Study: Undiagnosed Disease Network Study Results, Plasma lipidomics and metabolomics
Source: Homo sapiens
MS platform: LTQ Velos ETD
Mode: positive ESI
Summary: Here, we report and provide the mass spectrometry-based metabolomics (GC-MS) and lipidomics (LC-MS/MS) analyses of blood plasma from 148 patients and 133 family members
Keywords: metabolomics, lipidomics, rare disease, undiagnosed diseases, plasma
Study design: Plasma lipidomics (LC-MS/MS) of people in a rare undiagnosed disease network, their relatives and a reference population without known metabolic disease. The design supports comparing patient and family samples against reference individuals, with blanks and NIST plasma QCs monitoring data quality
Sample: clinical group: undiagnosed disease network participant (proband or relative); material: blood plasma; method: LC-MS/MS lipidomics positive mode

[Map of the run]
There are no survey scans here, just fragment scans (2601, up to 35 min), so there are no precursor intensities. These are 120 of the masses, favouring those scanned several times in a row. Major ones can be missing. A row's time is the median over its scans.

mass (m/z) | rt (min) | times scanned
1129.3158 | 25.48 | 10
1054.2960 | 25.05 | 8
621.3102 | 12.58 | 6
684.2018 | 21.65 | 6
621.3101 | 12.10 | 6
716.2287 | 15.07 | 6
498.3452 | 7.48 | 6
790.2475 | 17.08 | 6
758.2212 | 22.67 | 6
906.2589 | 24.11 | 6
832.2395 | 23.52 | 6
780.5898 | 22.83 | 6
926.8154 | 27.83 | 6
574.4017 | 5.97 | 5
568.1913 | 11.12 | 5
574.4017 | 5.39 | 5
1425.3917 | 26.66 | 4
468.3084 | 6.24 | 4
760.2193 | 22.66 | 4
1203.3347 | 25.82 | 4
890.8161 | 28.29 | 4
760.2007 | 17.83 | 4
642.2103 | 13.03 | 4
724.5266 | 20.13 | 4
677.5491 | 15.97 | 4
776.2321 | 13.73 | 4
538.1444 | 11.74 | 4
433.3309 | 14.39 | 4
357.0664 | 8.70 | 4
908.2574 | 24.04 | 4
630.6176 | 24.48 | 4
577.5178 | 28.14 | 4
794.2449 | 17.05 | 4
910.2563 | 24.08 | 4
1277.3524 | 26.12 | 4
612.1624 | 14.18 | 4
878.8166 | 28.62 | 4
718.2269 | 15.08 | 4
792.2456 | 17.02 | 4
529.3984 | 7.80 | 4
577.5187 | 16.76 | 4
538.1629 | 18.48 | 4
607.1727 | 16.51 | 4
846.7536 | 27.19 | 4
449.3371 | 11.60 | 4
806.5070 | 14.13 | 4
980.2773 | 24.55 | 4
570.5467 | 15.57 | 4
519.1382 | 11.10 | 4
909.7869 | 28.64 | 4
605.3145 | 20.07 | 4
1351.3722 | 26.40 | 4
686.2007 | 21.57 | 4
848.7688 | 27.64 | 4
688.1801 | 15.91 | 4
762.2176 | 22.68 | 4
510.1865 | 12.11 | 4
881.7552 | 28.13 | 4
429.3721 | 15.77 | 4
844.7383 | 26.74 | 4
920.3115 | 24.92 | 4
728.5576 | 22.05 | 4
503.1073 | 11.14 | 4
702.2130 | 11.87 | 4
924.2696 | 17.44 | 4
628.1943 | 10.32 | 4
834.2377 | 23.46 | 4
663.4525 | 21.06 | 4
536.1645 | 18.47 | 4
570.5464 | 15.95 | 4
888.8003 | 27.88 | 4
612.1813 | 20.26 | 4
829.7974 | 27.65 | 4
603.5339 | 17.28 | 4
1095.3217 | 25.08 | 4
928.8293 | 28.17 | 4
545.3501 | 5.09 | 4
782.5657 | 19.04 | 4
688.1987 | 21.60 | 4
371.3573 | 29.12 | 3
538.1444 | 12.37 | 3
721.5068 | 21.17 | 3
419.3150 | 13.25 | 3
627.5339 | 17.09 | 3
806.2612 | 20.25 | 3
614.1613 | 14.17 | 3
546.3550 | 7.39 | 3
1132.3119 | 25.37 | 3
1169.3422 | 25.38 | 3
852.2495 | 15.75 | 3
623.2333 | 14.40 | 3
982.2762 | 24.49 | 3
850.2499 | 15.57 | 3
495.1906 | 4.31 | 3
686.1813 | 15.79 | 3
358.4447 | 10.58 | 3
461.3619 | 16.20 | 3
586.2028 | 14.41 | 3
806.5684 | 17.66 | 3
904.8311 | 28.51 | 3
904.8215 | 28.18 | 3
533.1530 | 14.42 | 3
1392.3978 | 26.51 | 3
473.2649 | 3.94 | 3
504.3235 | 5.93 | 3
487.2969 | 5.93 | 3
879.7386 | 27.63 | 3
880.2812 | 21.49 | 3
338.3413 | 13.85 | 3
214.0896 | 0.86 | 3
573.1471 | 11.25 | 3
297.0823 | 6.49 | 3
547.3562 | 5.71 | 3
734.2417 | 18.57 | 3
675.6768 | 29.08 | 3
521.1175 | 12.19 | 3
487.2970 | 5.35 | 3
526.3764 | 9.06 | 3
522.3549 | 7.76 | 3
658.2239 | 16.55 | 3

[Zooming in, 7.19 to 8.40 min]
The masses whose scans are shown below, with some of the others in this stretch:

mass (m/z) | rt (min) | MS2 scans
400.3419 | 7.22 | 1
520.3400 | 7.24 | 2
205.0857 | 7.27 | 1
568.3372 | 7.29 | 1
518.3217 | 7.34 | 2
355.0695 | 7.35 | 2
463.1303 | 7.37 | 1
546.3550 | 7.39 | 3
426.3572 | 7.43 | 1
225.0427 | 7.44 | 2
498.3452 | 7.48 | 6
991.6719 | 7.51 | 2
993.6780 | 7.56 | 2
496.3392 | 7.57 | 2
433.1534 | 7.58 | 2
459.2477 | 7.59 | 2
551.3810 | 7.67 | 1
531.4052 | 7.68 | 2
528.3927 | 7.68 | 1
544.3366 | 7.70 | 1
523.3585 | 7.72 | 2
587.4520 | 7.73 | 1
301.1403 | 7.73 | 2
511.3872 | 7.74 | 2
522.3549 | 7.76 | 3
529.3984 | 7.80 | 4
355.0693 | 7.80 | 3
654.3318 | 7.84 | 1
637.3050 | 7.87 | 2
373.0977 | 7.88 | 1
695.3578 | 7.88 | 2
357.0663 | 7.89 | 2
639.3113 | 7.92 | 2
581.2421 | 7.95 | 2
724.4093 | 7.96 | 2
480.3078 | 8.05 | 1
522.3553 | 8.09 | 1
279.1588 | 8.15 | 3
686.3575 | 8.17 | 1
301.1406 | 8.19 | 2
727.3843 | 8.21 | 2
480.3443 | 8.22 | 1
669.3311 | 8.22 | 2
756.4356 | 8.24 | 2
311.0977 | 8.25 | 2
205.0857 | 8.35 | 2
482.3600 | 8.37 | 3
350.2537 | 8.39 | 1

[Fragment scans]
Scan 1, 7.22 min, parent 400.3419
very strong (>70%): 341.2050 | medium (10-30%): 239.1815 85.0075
Ion formula probably C23H46NO4+. Much of the strong signal is not assigned to this ion.

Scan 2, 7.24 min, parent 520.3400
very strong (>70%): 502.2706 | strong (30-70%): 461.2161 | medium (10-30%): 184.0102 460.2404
Composition C26H51NO7P+; not identified further. This scan alone may not settle the call. Much of the strong signal is not assigned to this ion.

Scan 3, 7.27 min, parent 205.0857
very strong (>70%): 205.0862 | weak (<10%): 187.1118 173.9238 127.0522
Ion formula probably C12H13O3+. This scan alone may not settle the call.

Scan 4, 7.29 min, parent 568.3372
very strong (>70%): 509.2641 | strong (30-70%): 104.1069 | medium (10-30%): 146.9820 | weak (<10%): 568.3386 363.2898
Likely formula C28H52NO7P ([M+Na]+, ion C28H52NNaO7P+). Confidence 0.93.
Annotated peaks:
- 568.3386 C28H52NNaO7P+ (precursor)
- 509.2641 C25H43NaO7P+
- 363.2898 C23H39O3+
- 146.9820 C2H5NaO4P+
- 104.1069 C5H14NO+

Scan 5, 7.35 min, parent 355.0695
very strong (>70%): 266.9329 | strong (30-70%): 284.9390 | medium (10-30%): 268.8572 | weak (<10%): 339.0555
Reads as siloxane background ion. This scan alone may not settle the call. Confidence 0.93.

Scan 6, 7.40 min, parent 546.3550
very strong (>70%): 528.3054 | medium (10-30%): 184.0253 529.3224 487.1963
Composition C28H53NO7P+; not identified further. This scan alone may not settle the call. Much of the strong signal is not assigned to this ion.

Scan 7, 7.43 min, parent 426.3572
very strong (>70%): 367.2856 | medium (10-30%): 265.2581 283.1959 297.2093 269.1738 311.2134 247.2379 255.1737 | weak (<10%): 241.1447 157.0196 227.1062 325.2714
Composition C25H48NO4+; not identified further. Confidence 0.99. Likely class: Fatty Acyls.
Annotated peaks:
- 367.2856 C22H39O4+
- 269.1738 C15H25O4+

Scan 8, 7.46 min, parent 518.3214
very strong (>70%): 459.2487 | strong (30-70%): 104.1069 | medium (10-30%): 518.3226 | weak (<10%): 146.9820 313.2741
Probably LPC 16:0, C24H50NO7P, as [M+Na]+. Confidence 0.73.
Annotated peaks:
- 518.3226 C24H50NNaO7P+ (precursor)
- 459.2487 C21H41NaO7P+
- 313.2741 C19H37O3+
- 146.9820 C2H5NaO4P+
- 104.1069 C5H14NO+

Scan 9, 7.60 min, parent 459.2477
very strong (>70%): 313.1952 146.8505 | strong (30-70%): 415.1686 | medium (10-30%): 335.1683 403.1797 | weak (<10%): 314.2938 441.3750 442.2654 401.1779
Ion formula probably C21H41NaO7P+. This scan alone may not settle the call.

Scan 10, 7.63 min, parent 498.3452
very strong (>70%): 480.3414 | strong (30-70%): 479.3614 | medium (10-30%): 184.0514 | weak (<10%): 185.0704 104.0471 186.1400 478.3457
Ion formula probably C24H51NO7P+. The selected precursor is its M+2 isotope peak.

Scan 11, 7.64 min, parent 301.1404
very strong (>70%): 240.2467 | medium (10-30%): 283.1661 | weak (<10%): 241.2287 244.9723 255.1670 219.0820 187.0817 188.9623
Composition C16H22NaO4+; not identified further. This ion alone may not settle the call. Much of the strong signal is not assigned to this ion.

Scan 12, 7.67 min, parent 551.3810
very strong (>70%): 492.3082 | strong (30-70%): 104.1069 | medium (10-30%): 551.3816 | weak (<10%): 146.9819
Mass differences fit C3H9N to 492.3082. By mass alone: 104.1069 C5H14NO+. Possible markers: 104.1069 (choline).

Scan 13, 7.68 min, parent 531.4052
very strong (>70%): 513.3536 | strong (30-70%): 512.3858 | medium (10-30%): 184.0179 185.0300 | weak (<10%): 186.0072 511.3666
Ion formula probably C33H55O5+. This scan alone may not settle the call. Much of the strong signal is not assigned to this ion.

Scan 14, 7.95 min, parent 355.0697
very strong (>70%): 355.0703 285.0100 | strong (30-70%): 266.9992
Reads as siloxane background ion. Confidence 0.95.

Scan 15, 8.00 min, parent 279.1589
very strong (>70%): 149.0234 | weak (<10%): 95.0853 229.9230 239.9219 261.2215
[M+H]+ of C16H22O4; a weak lead is Dibutyl phthalate, CCCCOC(=O)c1ccccc1C(=O)OCCCC or something close to it. Confidence 0.50.
Annotated peaks:
- 149.0234 C8H5O3+
- 95.0853 C7H11+

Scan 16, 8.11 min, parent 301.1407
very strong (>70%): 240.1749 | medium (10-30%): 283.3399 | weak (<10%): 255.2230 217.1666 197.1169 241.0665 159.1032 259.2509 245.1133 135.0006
Composition C16H22NaO4+; not identified further. This ion alone may not settle the call. Much of the strong signal is not assigned to this ion.

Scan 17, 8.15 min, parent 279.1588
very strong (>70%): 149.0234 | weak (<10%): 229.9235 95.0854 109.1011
[M+H]+ of C16H22O4; a weak lead is Dibutyl phthalate, CCCCOC(=O)c1ccccc1C(=O)OCCCC or something close to it. Confidence 0.51.
Annotated peaks:
- 149.0234 C8H5O3+
- 109.1011 C8H13+
- 95.0854 C7H11+

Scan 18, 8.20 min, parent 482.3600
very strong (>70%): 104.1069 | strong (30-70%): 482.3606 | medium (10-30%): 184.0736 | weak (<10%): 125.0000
Probably LPC O-16:0, C24H52NO6P, as [M+H]+. Confidence 0.84.
Annotated peaks:
- 482.3606 C24H53NO6P+ (precursor)
- 184.0736 C5H15NO4P+
- 125.0000 C2H6O4P+
- 104.1069 C5H14NO+

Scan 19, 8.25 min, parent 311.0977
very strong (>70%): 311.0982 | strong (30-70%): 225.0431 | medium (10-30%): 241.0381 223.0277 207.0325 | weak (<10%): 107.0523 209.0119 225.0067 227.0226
Reads as siloxane background ion. Confidence 0.95.

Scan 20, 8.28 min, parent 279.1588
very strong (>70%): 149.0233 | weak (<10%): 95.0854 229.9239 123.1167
[M+H]+ of C16H22O4; a weak lead is Dibutyl phthalate, CCCCOC(=O)c1ccccc1C(=O)OCCCC or something close to it. Confidence 0.51.
Annotated peaks:
- 149.0233 C8H5O3+
- 123.1167 C9H15+
- 95.0854 C7H11+

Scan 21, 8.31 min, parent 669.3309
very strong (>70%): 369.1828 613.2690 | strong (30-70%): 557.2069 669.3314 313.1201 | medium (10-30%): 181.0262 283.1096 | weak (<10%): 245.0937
Tentative formulas, best first: C34H55O9P2+ 0.17; C41H46N2NaO5+ 0.12. Mass differences fit C4H8 to 613.2690.

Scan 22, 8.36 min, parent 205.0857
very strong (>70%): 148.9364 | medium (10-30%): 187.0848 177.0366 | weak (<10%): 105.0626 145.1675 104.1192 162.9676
Ion formula probably C12H13O3+. This scan alone may not settle the call. Much of the strong signal is not assigned to this ion.

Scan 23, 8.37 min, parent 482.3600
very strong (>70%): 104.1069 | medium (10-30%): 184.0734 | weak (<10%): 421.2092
Probably LPC O-16:0, C24H52NO6P, as [M+H]+. Confidence 0.82.
Annotated peaks:
- 184.0734 C5H15NO4P+
- 104.1069 C5H14NO+

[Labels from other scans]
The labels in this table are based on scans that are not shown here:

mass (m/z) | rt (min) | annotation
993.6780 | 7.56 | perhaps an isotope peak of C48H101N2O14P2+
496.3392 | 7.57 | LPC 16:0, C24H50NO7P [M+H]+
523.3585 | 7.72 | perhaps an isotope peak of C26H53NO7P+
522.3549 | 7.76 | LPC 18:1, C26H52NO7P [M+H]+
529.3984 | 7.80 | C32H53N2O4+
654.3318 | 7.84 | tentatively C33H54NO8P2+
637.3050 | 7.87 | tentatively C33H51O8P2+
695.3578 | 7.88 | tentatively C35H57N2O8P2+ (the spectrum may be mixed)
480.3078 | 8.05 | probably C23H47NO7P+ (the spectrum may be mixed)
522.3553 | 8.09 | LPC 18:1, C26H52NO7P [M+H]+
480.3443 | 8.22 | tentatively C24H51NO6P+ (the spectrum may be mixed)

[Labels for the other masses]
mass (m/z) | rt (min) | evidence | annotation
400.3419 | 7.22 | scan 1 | tentatively C23H46NO4+ (the spectrum may be mixed)
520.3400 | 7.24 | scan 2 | probably C26H51NO7P+ (the spectrum may be mixed)
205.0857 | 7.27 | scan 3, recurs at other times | tentatively C12H13O3+ (perhaps background, or a peak's tail)
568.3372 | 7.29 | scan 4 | probably C28H52NO7P [M+Na]+
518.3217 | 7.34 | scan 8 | likely LPC 16:0, C24H50NO7P [M+Na]+
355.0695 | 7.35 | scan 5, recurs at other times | probably a siloxane background ion (perhaps background, or a peak's tail)
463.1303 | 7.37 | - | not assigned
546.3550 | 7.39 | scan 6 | probably C28H53NO7P+ (the spectrum may be mixed)
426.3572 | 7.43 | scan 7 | C25H48NO4+
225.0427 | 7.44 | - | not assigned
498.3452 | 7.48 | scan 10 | perhaps an isotope peak of C24H51NO7P+
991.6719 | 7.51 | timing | probably [2M+H]+ of the molecule that gives 496.3392 (LPC 16:0)
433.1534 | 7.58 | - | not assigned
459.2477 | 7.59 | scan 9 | tentatively C21H41NaO7P+
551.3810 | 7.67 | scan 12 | not assigned
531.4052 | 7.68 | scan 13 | tentatively C33H55O5+ (the spectrum may be mixed)
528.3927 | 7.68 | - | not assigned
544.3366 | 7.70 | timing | probably [M+Na]+ of the molecule that gives 522.3549 (LPC 18:1)
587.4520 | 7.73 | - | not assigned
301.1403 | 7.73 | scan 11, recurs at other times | probably C16H22NaO4+ (the spectrum may be mixed) (perhaps background, or a peak's tail)
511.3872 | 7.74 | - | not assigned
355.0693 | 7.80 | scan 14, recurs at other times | probably a siloxane background ion (perhaps background, or a peak's tail)
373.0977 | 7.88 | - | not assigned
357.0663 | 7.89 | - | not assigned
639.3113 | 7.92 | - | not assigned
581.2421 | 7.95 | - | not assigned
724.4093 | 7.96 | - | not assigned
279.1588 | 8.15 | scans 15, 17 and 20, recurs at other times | tentatively Dibutyl phthalate or an isomer, C16H22O4 [M+H]+, usually a lab contaminant (perhaps background, or a peak's tail)
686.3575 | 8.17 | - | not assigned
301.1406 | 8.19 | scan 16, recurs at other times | probably C16H22NaO4+ (the spectrum may be mixed) (perhaps background, or a peak's tail)
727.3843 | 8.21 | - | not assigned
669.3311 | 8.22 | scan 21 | not assigned
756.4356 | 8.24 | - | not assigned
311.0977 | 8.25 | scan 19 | probably a siloxane background ion
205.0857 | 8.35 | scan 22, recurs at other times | tentatively C12H13O3+ (the spectrum may be mixed) (perhaps background, or a peak's tail)
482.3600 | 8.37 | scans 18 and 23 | likely LPC O-16:0, C24H52NO6P [M+H]+
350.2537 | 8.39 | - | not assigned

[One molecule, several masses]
- At 7.57 min, 2 masses probably come from one molecule, LPC 16:0 (C24H50NO7P): 496.3392 [M+H]+ and 991.6719 [2M+H]+.
- At 7.76 min, 2 masses probably come from one molecule, LPC 18:1 (C26H52NO7P): 522.3549 [M+H]+ and 544.3366 [M+Na]+.